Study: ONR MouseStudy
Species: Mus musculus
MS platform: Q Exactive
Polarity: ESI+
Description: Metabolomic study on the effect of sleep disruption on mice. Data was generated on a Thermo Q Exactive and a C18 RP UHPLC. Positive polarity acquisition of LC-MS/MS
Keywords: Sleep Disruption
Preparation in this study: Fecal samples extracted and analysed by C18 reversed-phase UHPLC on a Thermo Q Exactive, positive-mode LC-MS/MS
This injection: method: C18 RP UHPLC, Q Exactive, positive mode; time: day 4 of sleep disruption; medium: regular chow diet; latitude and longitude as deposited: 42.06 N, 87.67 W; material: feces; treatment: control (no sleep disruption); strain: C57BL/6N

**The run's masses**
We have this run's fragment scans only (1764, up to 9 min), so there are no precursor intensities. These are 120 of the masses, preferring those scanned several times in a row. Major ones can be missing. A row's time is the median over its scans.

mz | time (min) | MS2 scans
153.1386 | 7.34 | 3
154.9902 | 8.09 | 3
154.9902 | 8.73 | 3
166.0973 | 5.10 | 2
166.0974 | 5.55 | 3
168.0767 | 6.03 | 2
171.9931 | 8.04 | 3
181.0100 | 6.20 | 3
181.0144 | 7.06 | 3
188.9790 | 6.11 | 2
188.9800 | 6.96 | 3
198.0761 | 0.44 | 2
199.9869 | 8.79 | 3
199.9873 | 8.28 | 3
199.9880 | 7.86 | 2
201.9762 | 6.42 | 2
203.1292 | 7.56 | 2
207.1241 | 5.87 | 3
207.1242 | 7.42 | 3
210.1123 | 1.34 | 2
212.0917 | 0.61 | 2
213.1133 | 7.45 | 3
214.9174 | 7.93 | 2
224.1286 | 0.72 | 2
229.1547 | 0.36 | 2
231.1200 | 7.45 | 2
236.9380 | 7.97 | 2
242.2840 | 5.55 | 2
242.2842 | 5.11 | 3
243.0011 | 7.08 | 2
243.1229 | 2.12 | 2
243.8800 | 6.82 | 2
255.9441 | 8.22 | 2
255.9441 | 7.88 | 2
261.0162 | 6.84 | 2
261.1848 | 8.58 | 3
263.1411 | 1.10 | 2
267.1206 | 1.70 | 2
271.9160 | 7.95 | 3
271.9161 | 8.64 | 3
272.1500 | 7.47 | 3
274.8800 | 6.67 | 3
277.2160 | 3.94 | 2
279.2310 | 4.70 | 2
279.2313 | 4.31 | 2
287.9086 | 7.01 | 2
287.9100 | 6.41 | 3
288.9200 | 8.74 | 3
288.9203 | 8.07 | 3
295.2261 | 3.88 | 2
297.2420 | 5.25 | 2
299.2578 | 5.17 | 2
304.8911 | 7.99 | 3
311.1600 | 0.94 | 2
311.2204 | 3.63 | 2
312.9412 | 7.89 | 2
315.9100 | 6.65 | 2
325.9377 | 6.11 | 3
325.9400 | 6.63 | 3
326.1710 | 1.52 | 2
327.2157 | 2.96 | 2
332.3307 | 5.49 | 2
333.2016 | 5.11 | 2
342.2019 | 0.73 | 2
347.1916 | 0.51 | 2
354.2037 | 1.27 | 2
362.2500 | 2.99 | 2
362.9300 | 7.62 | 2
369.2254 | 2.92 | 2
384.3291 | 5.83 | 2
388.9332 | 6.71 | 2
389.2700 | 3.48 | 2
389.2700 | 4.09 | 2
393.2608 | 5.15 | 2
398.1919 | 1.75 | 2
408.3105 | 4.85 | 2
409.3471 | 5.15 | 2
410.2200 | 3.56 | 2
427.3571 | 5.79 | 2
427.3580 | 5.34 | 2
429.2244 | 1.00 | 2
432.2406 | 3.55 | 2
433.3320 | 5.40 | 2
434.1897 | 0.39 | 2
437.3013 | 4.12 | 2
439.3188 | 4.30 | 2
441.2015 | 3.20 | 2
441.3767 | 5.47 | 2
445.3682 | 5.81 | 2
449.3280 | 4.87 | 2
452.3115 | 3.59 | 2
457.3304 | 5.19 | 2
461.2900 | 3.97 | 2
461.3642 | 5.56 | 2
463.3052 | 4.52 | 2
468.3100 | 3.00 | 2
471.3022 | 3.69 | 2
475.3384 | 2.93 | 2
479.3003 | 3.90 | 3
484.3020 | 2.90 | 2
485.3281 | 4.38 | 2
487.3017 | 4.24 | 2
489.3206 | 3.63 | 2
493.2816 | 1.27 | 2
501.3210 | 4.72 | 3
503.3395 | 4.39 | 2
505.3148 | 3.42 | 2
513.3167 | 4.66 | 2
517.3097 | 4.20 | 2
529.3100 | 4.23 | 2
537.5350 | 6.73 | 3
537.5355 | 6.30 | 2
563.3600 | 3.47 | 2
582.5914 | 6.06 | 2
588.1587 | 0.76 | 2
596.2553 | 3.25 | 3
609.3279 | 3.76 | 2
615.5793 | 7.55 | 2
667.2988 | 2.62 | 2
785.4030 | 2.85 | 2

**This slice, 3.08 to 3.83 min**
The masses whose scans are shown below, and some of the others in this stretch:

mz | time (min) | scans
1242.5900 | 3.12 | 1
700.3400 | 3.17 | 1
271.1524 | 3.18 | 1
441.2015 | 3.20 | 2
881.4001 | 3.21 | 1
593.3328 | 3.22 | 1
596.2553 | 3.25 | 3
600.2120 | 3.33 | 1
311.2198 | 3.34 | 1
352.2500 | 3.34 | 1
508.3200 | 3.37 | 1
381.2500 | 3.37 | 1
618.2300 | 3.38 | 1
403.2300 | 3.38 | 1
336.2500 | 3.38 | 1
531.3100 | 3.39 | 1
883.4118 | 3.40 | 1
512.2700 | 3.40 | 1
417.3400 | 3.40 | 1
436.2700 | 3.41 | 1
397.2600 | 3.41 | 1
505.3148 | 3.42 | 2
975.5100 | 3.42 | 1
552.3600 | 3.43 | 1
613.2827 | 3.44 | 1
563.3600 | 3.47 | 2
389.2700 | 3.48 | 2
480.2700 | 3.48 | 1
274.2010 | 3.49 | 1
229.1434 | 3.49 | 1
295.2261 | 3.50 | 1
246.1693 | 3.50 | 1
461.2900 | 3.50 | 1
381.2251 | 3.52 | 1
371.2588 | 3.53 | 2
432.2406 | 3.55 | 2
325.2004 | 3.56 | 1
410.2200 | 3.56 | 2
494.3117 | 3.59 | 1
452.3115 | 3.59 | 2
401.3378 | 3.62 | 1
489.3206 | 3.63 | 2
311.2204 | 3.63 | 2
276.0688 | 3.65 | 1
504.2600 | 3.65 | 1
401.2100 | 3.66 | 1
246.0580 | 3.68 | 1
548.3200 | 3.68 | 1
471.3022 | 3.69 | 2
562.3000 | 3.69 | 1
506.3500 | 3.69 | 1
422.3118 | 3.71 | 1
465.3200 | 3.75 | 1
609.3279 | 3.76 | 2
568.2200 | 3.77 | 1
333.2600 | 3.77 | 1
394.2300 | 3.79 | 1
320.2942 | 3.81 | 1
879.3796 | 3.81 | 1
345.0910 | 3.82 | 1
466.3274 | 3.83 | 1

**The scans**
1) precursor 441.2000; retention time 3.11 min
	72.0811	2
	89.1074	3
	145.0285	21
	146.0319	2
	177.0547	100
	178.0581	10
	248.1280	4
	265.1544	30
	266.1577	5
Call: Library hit: Diferuloyl putrescine; C24H28N2O6; [M+H]+; COc1cc(C=CC(=O)NCCCCNC(=O)C=Cc2ccc(O)c(OC)c2)ccc1O.
Fragment ions: 145.0285: C9H5O2+; 177.0547: C10H9O3+ feruloyl acylium; 248.1280: C14H18NO3+ (*CCCCNC(=O)C=Cc1ccc(O)c(OC)c1); 265.1544: C14H21N2O3+ (*NCCCCNC(=O)C=Cc1ccc(O)c(OC)c1)

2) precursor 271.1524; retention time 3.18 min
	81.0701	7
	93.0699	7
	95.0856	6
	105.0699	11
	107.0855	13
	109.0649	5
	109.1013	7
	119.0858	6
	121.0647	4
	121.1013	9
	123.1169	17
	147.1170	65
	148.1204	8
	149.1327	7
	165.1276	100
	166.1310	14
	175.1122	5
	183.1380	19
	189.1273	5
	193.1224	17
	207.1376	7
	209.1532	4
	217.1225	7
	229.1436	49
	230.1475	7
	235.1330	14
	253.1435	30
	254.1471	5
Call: Likely formula C14H22O5 ([M+H]+, ion C14H23O5+).
Fragment ions: 81.0701: C6H9+; 93.0699: C7H9+; 95.0856: C7H11+; 105.0699: C8H9+; 107.0855: C8H11+; 109.0649: C7H9O+; 109.1013: C8H13+; 119.0858: C9H11+; 121.0647: C8H9O+; 123.1169: C9H15+; 147.1170: C11H15+; 149.1327: C11H17+; 165.1276: C11H17O+; 175.1122: C12H15O+; 183.1380: C11H19O2+ (loss of C3H4O3); 189.1273: C13H17O+; 193.1224: C12H17O2+ (loss of C2H6O3); 207.1376: C13H19O2+ (loss of CH2O2 + H2O); 209.1532: C13H21O2+ (loss of CH2O3); 217.1225: C14H17O2+ (loss of 3 H2O); 229.1436: C12H21O4+ (loss of C2H2O); 235.1330: C14H19O3+ (loss of 2 H2O); 253.1435: C14H21O4+ (loss of H2O)

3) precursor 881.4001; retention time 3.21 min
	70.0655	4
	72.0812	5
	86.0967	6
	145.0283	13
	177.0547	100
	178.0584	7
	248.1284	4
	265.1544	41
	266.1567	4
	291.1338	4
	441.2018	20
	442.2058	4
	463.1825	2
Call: Comes out with scan 1, and together they fit one molecule, C24H28N2O6, as [M+H]+ there and [2M+H]+ here. The ion is then C48H57N4O12+.
Fragment ions: 72.0812: C4H10N+; 86.0967: C5H12N+; 145.0283: C9H5O2+; 177.0547: C10H9O3+; 248.1284: C14H18NO3+; 265.1544: C14H21N2O3+

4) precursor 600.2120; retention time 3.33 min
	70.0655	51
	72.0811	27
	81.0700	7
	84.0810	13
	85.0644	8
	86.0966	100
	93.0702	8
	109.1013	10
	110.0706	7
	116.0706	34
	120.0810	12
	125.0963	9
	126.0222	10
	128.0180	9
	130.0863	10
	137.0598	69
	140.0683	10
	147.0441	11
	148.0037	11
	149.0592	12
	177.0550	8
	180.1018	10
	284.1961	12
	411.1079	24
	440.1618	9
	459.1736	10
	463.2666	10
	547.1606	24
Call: Fragments with one fitting formula: 120.0810 C8H10N+, 116.0706 C5H10NO2+, 109.1013 C8H13+, 93.0702 C7H9+, 86.0966 C5H12N+, 84.0810 C5H10N+, 81.0700 C6H9+, 72.0811 C4H10N+, 70.0655 C4H8N+. Commonly read as 86.0966 (leucine or isoleucine immonium), 70.0655 (proline immonium), though other structures fit. No formula scored well. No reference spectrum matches.

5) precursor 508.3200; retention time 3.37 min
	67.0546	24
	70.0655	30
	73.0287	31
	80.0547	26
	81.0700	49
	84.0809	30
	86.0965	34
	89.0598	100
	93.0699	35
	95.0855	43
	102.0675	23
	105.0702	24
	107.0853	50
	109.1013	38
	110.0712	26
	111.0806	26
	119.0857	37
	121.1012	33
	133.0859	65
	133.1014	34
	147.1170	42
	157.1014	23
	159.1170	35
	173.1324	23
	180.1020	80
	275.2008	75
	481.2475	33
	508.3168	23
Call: Fragments with one fitting formula: 159.1170 C12H15+, 157.1014 C12H13+, 147.1170 C11H15+, 133.1014 C10H13+, 119.0857 C9H11+, 109.1013 C8H13+, 107.0853 C8H11+, 105.0702 C8H9+, 95.0855 C7H11+, 93.0699 C7H9+, 89.0598 C4H9O2+, 86.0965 C5H12N+, 84.0809 C5H10N+, 81.0700 C6H9+, 73.0287 C3H5O2+, 70.0655 C4H8N+, 67.0546 C5H7+. Commonly read as 89.0598 (polyethylene glycol unit), 86.0965 (leucine or isoleucine immonium), 84.0809 (lysine or pipecolate immonium), though other structures fit. No formula scored well. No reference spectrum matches.

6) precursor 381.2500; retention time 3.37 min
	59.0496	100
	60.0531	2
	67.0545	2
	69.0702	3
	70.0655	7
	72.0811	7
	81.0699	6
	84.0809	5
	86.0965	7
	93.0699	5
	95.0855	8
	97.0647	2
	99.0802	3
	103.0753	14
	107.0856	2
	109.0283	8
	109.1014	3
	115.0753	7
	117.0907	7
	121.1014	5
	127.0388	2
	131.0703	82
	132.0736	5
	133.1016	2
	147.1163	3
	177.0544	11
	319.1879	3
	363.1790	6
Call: Likely formula C18H36O8 ([M+H]+, ion C18H37O8+). Likely class: Organooxygen compounds.
Fragment ions: 59.0496: C3H7O+; 81.0699: C6H9+; 93.0699: C7H9+; 95.0855: C7H11+; 103.0753: C5H11O2+; 109.0283: C6H5O2+; 115.0753: C6H11O2+; 117.0907: C6H13O2+; 131.0703: C6H11O3+; 177.0544: C10H9O3+
Structure candidates for C18H36O8 [M+H]+, most likely first: CC(O)COC(C)COC(C)COC(C)COC(C)COC(C)C(=O)O (in silico) 0.18; CC(O)COC(C)COC(C)COC(C)C(=O)OC(C)COC(C)CO 0.05; CC(O)COC(C)COC(C)COC(C)COC(C)COCCC(=O)O 0.03; none of these 0.74

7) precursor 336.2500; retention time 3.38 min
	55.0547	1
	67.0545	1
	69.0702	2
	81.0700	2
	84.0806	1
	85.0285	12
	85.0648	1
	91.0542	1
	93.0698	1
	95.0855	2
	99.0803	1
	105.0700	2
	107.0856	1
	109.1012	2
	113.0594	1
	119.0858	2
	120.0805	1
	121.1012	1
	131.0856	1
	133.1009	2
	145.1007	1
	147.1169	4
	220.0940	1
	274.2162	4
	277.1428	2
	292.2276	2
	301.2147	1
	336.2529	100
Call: Best ion formula, uncertain: C20H34NO3+.
Fragment ions: 55.0547: C4H7+; 67.0545: C5H7+; 69.0702: C5H9+; 81.0700: C6H9+; 84.0806: C5H10N+; 85.0285: C4H5O2+; 85.0648: C5H9O+; 91.0542: C7H7+; 93.0698: C7H9+; 95.0855: C7H11+; 99.0803: C6H11O+; 105.0700: C8H9+; 107.0856: C8H11+; 109.1012: C8H13+; 113.0594: C6H9O2+; 119.0858: C9H11+; 120.0805: C8H10N+; 131.0856: C10H11+; 133.1009: C10H13+; 145.1007: C11H13+; 147.1169: C11H15+; 274.2162: C18H28NO+ (loss of C2H6O2); 292.2276: C18H30NO2+ (loss of C2H4O); 301.2147: C20H29O2+ (loss of H2O + NH3); 336.2529: C20H34NO3+ precursor

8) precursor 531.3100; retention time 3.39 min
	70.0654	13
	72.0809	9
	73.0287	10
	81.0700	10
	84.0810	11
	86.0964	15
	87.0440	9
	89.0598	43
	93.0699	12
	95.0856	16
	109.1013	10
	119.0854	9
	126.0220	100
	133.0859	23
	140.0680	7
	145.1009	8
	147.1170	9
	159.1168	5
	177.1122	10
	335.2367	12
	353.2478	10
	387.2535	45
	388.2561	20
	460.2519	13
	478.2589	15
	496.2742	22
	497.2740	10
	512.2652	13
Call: Likely formula C26H43NO7S ([M+NH4]+, ion C26H47N2O7S+).
Fragment ions: 70.0654: C4H8N+; 72.0809: C4H10N+; 73.0287: C3H5O2+; 81.0700: C6H9+; 84.0810: C5H10N+; 86.0964: C5H12N+; 87.0440: C4H7O2+; 93.0699: C7H9+; 95.0856: C7H11+; 109.1013: C8H13+; 119.0854: C9H11+; 126.0220: C2H8NO3S+; 145.1009: C11H13+; 147.1170: C11H15+; 159.1168: C12H15+; 460.2519: C26H38NO4S+; 478.2589: C26H40NO5S+ (loss of 2 H2O + NH3); 496.2742: C26H42NO6S+ (loss of H2O + NH3)
Structure candidates for C26H43NO7S [M+NH4]+, most likely first: 7-oxo-taurodeoxycholate, CC(CCC(=O)NCCS(=O)(=O)O)C1CCC2C3C(=O)CC4CC(O)CCC4(C)C3CC(O)C12C 0.09; CC(CCC(=O)NCCS(=O)(=O)O)C1CCC2C3C(=O)C(O)C4CC(O)CCC4(C)C3CCC12C (in silico) 0.05; none of these 0.86

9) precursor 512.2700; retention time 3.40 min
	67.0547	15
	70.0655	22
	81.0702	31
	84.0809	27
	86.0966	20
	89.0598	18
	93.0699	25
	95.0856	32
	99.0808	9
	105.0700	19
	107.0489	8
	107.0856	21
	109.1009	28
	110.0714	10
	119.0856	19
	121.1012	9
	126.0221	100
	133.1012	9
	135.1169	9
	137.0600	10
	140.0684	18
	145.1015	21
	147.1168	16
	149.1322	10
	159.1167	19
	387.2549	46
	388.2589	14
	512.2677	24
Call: Likely formula C26H41NO7S ([M+H]+, ion C26H42NO7S+).
Fragment ions: 67.0547: C5H7+; 70.0655: C4H8N+; 81.0702: C6H9+; 84.0809: C5H10N+; 86.0966: C5H12N+; 93.0699: C7H9+; 95.0856: C7H11+; 99.0808: C6H11O+; 105.0700: C8H9+; 107.0489: C7H7O+; 107.0856: C8H11+; 109.1009: C8H13+; 119.0856: C9H11+; 126.0221: C2H8NO3S+; 133.1012: C10H13+; 135.1169: C10H15+; 137.0600: C8H9O2+; 145.1015: C11H13+; 147.1168: C11H15+; 149.1322: C11H17+; 159.1167: C12H15+; 512.2677: C26H42NO7S+ precursor

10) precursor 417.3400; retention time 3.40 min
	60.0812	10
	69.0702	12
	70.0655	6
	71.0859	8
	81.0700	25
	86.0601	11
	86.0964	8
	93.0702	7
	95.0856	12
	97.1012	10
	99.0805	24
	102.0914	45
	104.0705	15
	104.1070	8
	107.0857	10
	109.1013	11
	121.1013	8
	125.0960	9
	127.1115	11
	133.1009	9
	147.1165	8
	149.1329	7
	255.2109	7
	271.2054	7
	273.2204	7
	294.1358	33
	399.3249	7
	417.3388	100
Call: Fragments with one fitting formula: 149.1329 C11H17+, 133.1009 C10H13+, 109.1013 C8H13+, 107.0857 C8H11+, 104.1070 C5H14NO+, 104.0705 C4H10NO2+, 97.1012 C7H13+, 95.0856 C7H11+, 93.0702 C7H9+, 86.0964 C5H12N+, 86.0601 C4H8NO+, 81.0700 C6H9+, 71.0859 C5H11+, 70.0655 C4H8N+, 69.0702 C5H9+, 60.0812 C3H10N+. Commonly read as 104.1070 (choline), 86.0964 (leucine or isoleucine immonium), though other structures fit. No formula scored well. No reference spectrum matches.

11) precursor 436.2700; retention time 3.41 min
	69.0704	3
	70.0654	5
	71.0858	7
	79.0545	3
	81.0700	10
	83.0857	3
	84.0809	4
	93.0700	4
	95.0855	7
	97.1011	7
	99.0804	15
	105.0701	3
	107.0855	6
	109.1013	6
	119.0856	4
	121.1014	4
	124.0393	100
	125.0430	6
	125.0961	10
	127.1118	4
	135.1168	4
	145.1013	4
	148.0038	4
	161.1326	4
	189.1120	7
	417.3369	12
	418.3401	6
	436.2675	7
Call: Best ion formula, uncertain: C24H38NO6+. The call may need more than this one scan.
Fragment ions: 71.0858: C5H11+; 81.0700: C6H9+; 93.0700: C7H9+; 95.0855: C7H11+; 97.1011: C7H13+; 99.0804: C6H11O+; 107.0855: C8H11+; 109.1013: C8H13+; 119.0856: C9H11+; 125.0961: C8H13O+; 127.1118: C8H15O+; 135.1168: C10H15+; 161.1326: C12H17+; 189.1120: C9H17O4+; 436.2675: C24H38NO6+ precursor

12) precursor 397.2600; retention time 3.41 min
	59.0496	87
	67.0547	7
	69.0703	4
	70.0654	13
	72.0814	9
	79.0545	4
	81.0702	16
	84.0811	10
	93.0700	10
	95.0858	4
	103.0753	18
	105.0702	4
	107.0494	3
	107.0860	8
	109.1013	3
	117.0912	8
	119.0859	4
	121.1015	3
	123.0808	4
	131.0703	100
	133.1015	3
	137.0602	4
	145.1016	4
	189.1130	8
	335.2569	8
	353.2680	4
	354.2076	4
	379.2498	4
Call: Fragments with one fitting formula: 107.0860 C8H11+, 93.0700 C7H9+, 84.0811 C5H10N+, 81.0702 C6H9+, 72.0814 C4H10N+, 70.0654 C4H8N+, 67.0547 C5H7+, 59.0496 C3H7O+. Ranked ion formulas (unconfirmed): C23H33N4O2+ 0.46. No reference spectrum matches.

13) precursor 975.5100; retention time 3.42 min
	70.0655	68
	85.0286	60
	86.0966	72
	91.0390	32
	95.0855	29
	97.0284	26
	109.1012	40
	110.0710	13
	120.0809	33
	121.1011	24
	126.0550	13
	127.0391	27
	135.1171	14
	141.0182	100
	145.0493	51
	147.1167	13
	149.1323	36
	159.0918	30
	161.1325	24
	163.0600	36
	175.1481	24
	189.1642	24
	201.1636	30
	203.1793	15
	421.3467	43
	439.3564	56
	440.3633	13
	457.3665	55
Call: Fragments with one fitting formula: 161.1325 C12H17+, 149.1323 C11H17+, 147.1167 C11H15+, 135.1171 C10H15+, 120.0809 C8H10N+, 109.1012 C8H13+, 95.0855 C7H11+, 91.0390 C3H7O3+, 86.0966 C5H12N+, 85.0286 C4H5O2+, 70.0655 C4H8N+. Commonly read as 120.0809 (phenylalanine immonium), 86.0966 (leucine or isoleucine immonium), 70.0655 (proline immonium), though other structures fit. No formula scored well. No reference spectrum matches.

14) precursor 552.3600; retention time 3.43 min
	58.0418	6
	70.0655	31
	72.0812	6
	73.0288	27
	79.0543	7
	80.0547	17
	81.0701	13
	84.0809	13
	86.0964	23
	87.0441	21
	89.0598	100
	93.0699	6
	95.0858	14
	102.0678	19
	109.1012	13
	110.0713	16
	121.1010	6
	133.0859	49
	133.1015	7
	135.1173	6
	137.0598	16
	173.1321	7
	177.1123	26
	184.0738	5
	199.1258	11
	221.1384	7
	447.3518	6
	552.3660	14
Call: Fragments with one fitting formula: 135.1173 C10H15+, 133.1015 C10H13+, 109.1012 C8H13+, 95.0858 C7H11+, 93.0699 C7H9+, 89.0598 C4H9O2+, 87.0441 C4H7O2+, 86.0964 C5H12N+, 84.0809 C5H10N+, 81.0701 C6H9+, 79.0543 C6H7+, 73.0288 C3H5O2+, 72.0812 C4H10N+, 70.0655 C4H8N+. Commonly read as 89.0598 (polyethylene glycol unit), 70.0655 (proline immonium), though other structures fit. No formula scored well. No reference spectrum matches.

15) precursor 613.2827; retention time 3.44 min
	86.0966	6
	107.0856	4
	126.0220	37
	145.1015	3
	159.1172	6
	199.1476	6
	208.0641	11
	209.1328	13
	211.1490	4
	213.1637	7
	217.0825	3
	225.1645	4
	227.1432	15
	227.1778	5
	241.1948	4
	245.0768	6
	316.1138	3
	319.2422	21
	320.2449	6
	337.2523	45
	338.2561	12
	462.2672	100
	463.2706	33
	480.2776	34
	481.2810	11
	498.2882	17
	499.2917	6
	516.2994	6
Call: Tentatively 3-Sulfocholyltaurine, CC(CCC(=O)NCCS(=O)(=O)O)C1CCC2C3C(O)CC4CC(OS(=O)(=O)O)CCC4(C)C3CC(O)C12C or a related isomer (C26H45NO10S2, [M+NH4]+). Likely class: Steroids and steroid derivatives.
Fragment ions: 86.0966: C5H12N+; 126.0220: C2H8NO3S+; 159.1172: C12H15+; 199.1476: C15H19+; 208.0641: C7H14NO4S+; 213.1637: C16H21+; 227.1432: C16H19O+; 227.1778: C17H23+; 498.2882: C23H48NO6S2+; 516.2994: C26H46NO7S+ (loss of H3NO3S)
Structure candidates for C26H45NO10S2 [M+NH4]+, most likely first: 3-Sulfocholyltaurine, CC(CCC(=O)NCCS(=O)(=O)O)C1CCC2C3C(O)CC4CC(OS(=O)(=O)O)CCC4(C)C3CC(O)C12C 0.28; CC(CCC(=O)NCCS(=O)(=O)O)C1CCC2C3C(OS(=O)(=O)O)CC4CC(O)CCC4(C)C3CC(O)C12C 0.14; CC(CCC(=O)NCCS(=O)(=O)O)C1CCC2C3C(O)CC4CC(O)CCC4(C)C3CC(OS(=O)(=O)O)C12C (in silico) 0.03; none of these 0.55

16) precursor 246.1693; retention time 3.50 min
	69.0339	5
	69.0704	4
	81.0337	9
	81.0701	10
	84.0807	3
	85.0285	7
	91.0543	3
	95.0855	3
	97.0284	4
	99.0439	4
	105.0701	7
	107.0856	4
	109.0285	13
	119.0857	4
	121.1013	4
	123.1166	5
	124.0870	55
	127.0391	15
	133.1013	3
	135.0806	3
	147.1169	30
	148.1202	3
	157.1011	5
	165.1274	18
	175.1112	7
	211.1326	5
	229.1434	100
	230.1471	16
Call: Composition C12H24NO4+; not identified further.
Fragment ions: 69.0339: C4H5O+; 81.0337: C5H5O+; 81.0701: C6H9+; 85.0285: C4H5O2+; 105.0701: C8H9+; 107.0856: C8H11+; 109.0285: C6H5O2+; 119.0857: C9H11+; 123.1166: C9H15+; 127.0391: C6H7O3+; 147.1169: C11H15+; 157.1011: C12H13+; 165.1274: C11H17O+; 175.1112: C12H15O+; 211.1326: C12H19O3+ (loss of H2O + NH3); 229.1434: C12H21O4+ (loss of NH3)

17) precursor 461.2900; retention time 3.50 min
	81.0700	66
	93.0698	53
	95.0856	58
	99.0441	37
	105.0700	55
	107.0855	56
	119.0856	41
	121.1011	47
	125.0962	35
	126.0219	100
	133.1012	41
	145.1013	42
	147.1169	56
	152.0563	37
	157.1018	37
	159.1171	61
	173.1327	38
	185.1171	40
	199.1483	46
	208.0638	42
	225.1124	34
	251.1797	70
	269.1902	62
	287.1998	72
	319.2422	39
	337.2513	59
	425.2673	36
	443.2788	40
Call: Neutral losses: H2O to 443.2788, 2 H2O to 425.2673. Fragments with one fitting formula: 173.1327 C13H17+, 159.1171 C12H15+, 157.1018 C12H13+, 147.1169 C11H15+, 145.1013 C11H13+, 133.1012 C10H13+, 119.0856 C9H11+, 107.0855 C8H11+, 105.0700 C8H9+, 95.0856 C7H11+, 93.0698 C7H9+, 81.0700 C6H9+. Ranked ion formulas (unconfirmed): C28H37N4O2+ 0.39. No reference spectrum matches.

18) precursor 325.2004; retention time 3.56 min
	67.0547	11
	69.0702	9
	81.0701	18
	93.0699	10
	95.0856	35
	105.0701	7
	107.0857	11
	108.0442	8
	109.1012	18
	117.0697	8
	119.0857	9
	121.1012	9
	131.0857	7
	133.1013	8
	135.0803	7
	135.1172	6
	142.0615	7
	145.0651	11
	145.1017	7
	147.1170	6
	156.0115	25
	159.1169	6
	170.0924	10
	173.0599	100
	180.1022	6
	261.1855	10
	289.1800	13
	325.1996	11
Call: Composition C18H29O5+; not identified further.
Fragment ions: 67.0547: C5H7+; 69.0702: C5H9+; 81.0701: C6H9+; 93.0699: C7H9+; 95.0856: C7H11+; 105.0701: C8H9+; 107.0857: C8H11+; 109.1012: C8H13+; 117.0697: C9H9+; 119.0857: C9H11+; 131.0857: C10H11+; 133.1013: C10H13+; 135.0803: C9H11O+; 135.1172: C10H15+; 145.0651: C10H9O+; 145.1017: C11H13+; 147.1170: C11H15+; 159.1169: C12H15+; 173.0599: C11H9O2+; 261.1855: C17H25O2+ (loss of CH2O2 + H2O); 289.1800: C18H25O3+ (loss of 2 H2O); 325.1996: C18H29O5+ precursor

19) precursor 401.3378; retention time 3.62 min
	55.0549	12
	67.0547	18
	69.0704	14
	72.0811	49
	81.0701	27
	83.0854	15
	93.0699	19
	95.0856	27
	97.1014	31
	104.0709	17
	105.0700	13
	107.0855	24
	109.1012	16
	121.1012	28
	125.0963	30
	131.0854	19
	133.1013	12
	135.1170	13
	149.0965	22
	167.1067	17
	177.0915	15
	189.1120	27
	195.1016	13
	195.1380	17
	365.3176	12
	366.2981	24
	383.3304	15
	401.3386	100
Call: Best ion formula, uncertain: C22H45N2O4+.
Fragment ions: 55.0549: C4H7+; 67.0547: C5H7+; 69.0704: C5H9+; 72.0811: C4H10N+; 81.0701: C6H9+; 83.0854: C6H11+; 93.0699: C7H9+; 95.0856: C7H11+; 97.1014: C7H13+; 104.0709: C4H10NO2+; 105.0700: C8H9+; 107.0855: C8H11+; 109.1012: C8H13+; 125.0963: C8H13O+; 131.0854: C10H11+; 133.1013: C10H13+; 135.1170: C10H15+; 149.0965: C10H13O+; 167.1067: C10H15O2+; 177.0915: C11H13O2+; 189.1120: C9H17O4+; 195.1016: C11H15O3+; 195.1380: C12H19O2+; 365.3176: C22H41N2O2+ (loss of 2 H2O); 366.2981: C22H40NO3+ (loss of H2O + NH3); 401.3386: C22H45N2O4+ precursor

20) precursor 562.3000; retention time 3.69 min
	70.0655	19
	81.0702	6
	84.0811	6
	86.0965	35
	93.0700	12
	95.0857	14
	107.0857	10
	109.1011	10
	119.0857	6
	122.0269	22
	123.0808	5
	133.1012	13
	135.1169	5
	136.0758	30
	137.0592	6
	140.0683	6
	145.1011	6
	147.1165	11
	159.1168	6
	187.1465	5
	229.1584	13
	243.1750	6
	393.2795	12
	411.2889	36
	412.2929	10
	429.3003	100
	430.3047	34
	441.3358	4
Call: Composition C27H48NO9S+; not identified further.
Fragment ions: 81.0702: C6H9+; 93.0700: C7H9+; 95.0857: C7H11+; 107.0857: C8H11+; 109.1011: C8H13+; 119.0857: C9H11+; 123.0808: C8H11O+; 133.1012: C10H13+; 135.1169: C10H15+; 137.0592: C8H9O2+; 145.1011: C11H13+; 147.1165: C11H15+; 159.1168: C12H15+; 229.1584: C16H21O+; 243.1750: C17H23O+; 393.2795: C24H41O2S+; 429.3003: C24H45O4S+

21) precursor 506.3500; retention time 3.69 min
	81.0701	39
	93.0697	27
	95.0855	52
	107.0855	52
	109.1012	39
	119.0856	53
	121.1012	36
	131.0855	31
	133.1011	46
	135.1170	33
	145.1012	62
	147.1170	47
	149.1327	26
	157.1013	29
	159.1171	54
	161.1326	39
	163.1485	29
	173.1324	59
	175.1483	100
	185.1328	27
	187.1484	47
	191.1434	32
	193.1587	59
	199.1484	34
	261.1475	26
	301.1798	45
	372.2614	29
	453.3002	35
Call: Precursor ion composition C29H48NO6+; no structure assigned.
Fragment ions: 81.0701: C6H9+; 93.0697: C7H9+; 95.0855: C7H11+; 107.0855: C8H11+; 109.1012: C8H13+; 119.0856: C9H11+; 131.0855: C10H11+; 133.1011: C10H13+; 135.1170: C10H15+; 145.1012: C11H13+; 147.1170: C11H15+; 149.1327: C11H17+; 157.1013: C12H13+; 159.1171: C12H15+; 161.1326: C12H17+; 163.1485: C12H19+; 173.1324: C13H17+; 175.1483: C13H19+; 185.1328: C14H17+; 187.1484: C14H19+; 191.1434: C13H19O+; 193.1587: C13H21O+; 199.1484: C15H19+; 261.1475: C16H21O3+; 301.1798: C19H25O3+; 453.3002: C29H41O4+ (loss of 2 H2O + NH3)

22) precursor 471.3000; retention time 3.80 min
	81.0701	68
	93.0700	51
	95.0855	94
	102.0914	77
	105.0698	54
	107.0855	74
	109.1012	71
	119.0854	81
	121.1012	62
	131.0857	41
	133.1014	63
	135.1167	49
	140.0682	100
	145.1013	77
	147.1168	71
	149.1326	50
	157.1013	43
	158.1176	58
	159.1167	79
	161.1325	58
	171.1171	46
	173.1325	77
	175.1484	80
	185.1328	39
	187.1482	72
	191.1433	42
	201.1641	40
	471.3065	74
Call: Fragments with one fitting formula: 173.1325 C13H17+, 171.1171 C13H15+, 161.1325 C12H17+, 159.1167 C12H15+, 157.1013 C12H13+, 149.1326 C11H17+, 147.1168 C11H15+, 145.1013 C11H13+, 135.1167 C10H15+, 133.1014 C10H13+, 131.0857 C10H11+, 119.0854 C9H11+, 109.1012 C8H13+, 107.0855 C8H11+, 105.0698 C8H9+, 95.0855 C7H11+, 93.0700 C7H9+, 81.0701 C6H9+. No formula scored well. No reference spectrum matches.

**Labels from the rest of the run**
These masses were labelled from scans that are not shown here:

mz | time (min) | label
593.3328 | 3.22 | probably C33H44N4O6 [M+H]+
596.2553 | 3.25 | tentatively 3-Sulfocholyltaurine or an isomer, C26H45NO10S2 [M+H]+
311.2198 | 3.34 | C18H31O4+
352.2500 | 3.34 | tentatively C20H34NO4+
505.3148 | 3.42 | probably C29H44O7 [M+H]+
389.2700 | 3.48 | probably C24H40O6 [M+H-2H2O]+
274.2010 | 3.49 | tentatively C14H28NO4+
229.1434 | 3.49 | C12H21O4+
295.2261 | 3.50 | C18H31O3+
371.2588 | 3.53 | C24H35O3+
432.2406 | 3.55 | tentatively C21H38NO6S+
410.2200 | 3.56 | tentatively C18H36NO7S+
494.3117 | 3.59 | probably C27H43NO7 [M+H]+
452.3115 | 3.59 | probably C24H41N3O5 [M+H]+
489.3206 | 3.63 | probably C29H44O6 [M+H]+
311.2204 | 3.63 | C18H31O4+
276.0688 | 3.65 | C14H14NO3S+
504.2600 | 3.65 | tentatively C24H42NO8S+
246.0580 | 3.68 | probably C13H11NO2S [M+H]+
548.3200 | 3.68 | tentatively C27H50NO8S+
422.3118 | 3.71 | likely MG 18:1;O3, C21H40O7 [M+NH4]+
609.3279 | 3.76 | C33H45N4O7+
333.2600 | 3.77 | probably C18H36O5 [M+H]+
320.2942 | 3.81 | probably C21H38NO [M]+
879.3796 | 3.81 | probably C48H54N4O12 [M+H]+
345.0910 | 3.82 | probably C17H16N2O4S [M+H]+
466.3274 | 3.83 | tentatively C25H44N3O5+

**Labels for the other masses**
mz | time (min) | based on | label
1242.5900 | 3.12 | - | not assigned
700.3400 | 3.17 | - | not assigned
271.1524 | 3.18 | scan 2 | probably C14H22O5 [M+H]+
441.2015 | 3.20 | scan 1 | putatively Diferuloyl putrescine, C24H28N2O6 [M+H]+
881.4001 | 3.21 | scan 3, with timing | probably [2M+H]+ of the molecule that gives 441.2015 (putatively Diferuloyl putrescine)
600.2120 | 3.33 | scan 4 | not assigned
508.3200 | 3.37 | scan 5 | not assigned
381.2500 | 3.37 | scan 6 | probably C18H36O8 [M+H]+
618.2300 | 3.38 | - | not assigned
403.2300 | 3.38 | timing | probably [M+Na]+ of the molecule that gives 381.2500 (C18H36O8)
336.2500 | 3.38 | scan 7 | tentatively C20H34NO3+
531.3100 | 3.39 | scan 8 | probably C26H43NO7S [M+NH4]+
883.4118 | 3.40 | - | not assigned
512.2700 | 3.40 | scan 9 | probably C26H41NO7S [M+H]+
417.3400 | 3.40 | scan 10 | not assigned
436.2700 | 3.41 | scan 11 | tentatively C24H38NO6+
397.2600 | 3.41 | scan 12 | not assigned
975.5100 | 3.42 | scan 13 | not assigned
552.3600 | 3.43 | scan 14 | not assigned
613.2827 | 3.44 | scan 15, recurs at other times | tentatively 3-Sulfocholyltaurine or an isomer, C26H45NO10S2 [M+NH4]+ (perhaps background, or a peak's tail)
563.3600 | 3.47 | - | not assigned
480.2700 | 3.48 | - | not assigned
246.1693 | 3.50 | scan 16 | C12H24NO4+
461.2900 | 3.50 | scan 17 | not assigned
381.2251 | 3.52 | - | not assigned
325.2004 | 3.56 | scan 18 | C18H29O5+
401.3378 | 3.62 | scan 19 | tentatively C22H45N2O4+
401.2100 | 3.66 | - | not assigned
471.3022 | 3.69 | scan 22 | not assigned
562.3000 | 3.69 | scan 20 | C27H48NO9S+
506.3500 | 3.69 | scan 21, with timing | probably [M+NH4]+ of the molecule that gives 489.3206 (C29H44O6)
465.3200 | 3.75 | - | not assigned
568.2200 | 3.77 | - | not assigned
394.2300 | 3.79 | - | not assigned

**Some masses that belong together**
- At 3.20 min, 2 masses probably come from one molecule, putatively Diferuloyl putrescine (C24H28N2O6): 441.2015 [M+H]+ and 881.4001 [2M+H]+.
- At 3.37 min, 2 masses probably come from one molecule, C18H36O8: 381.2500 [M+H]+ and 403.2300 [M+Na]+.
- At 3.63 min, 2 masses probably come from one molecule, C29H44O6: 489.3206 [M+H]+ and 506.3500 [M+NH4]+.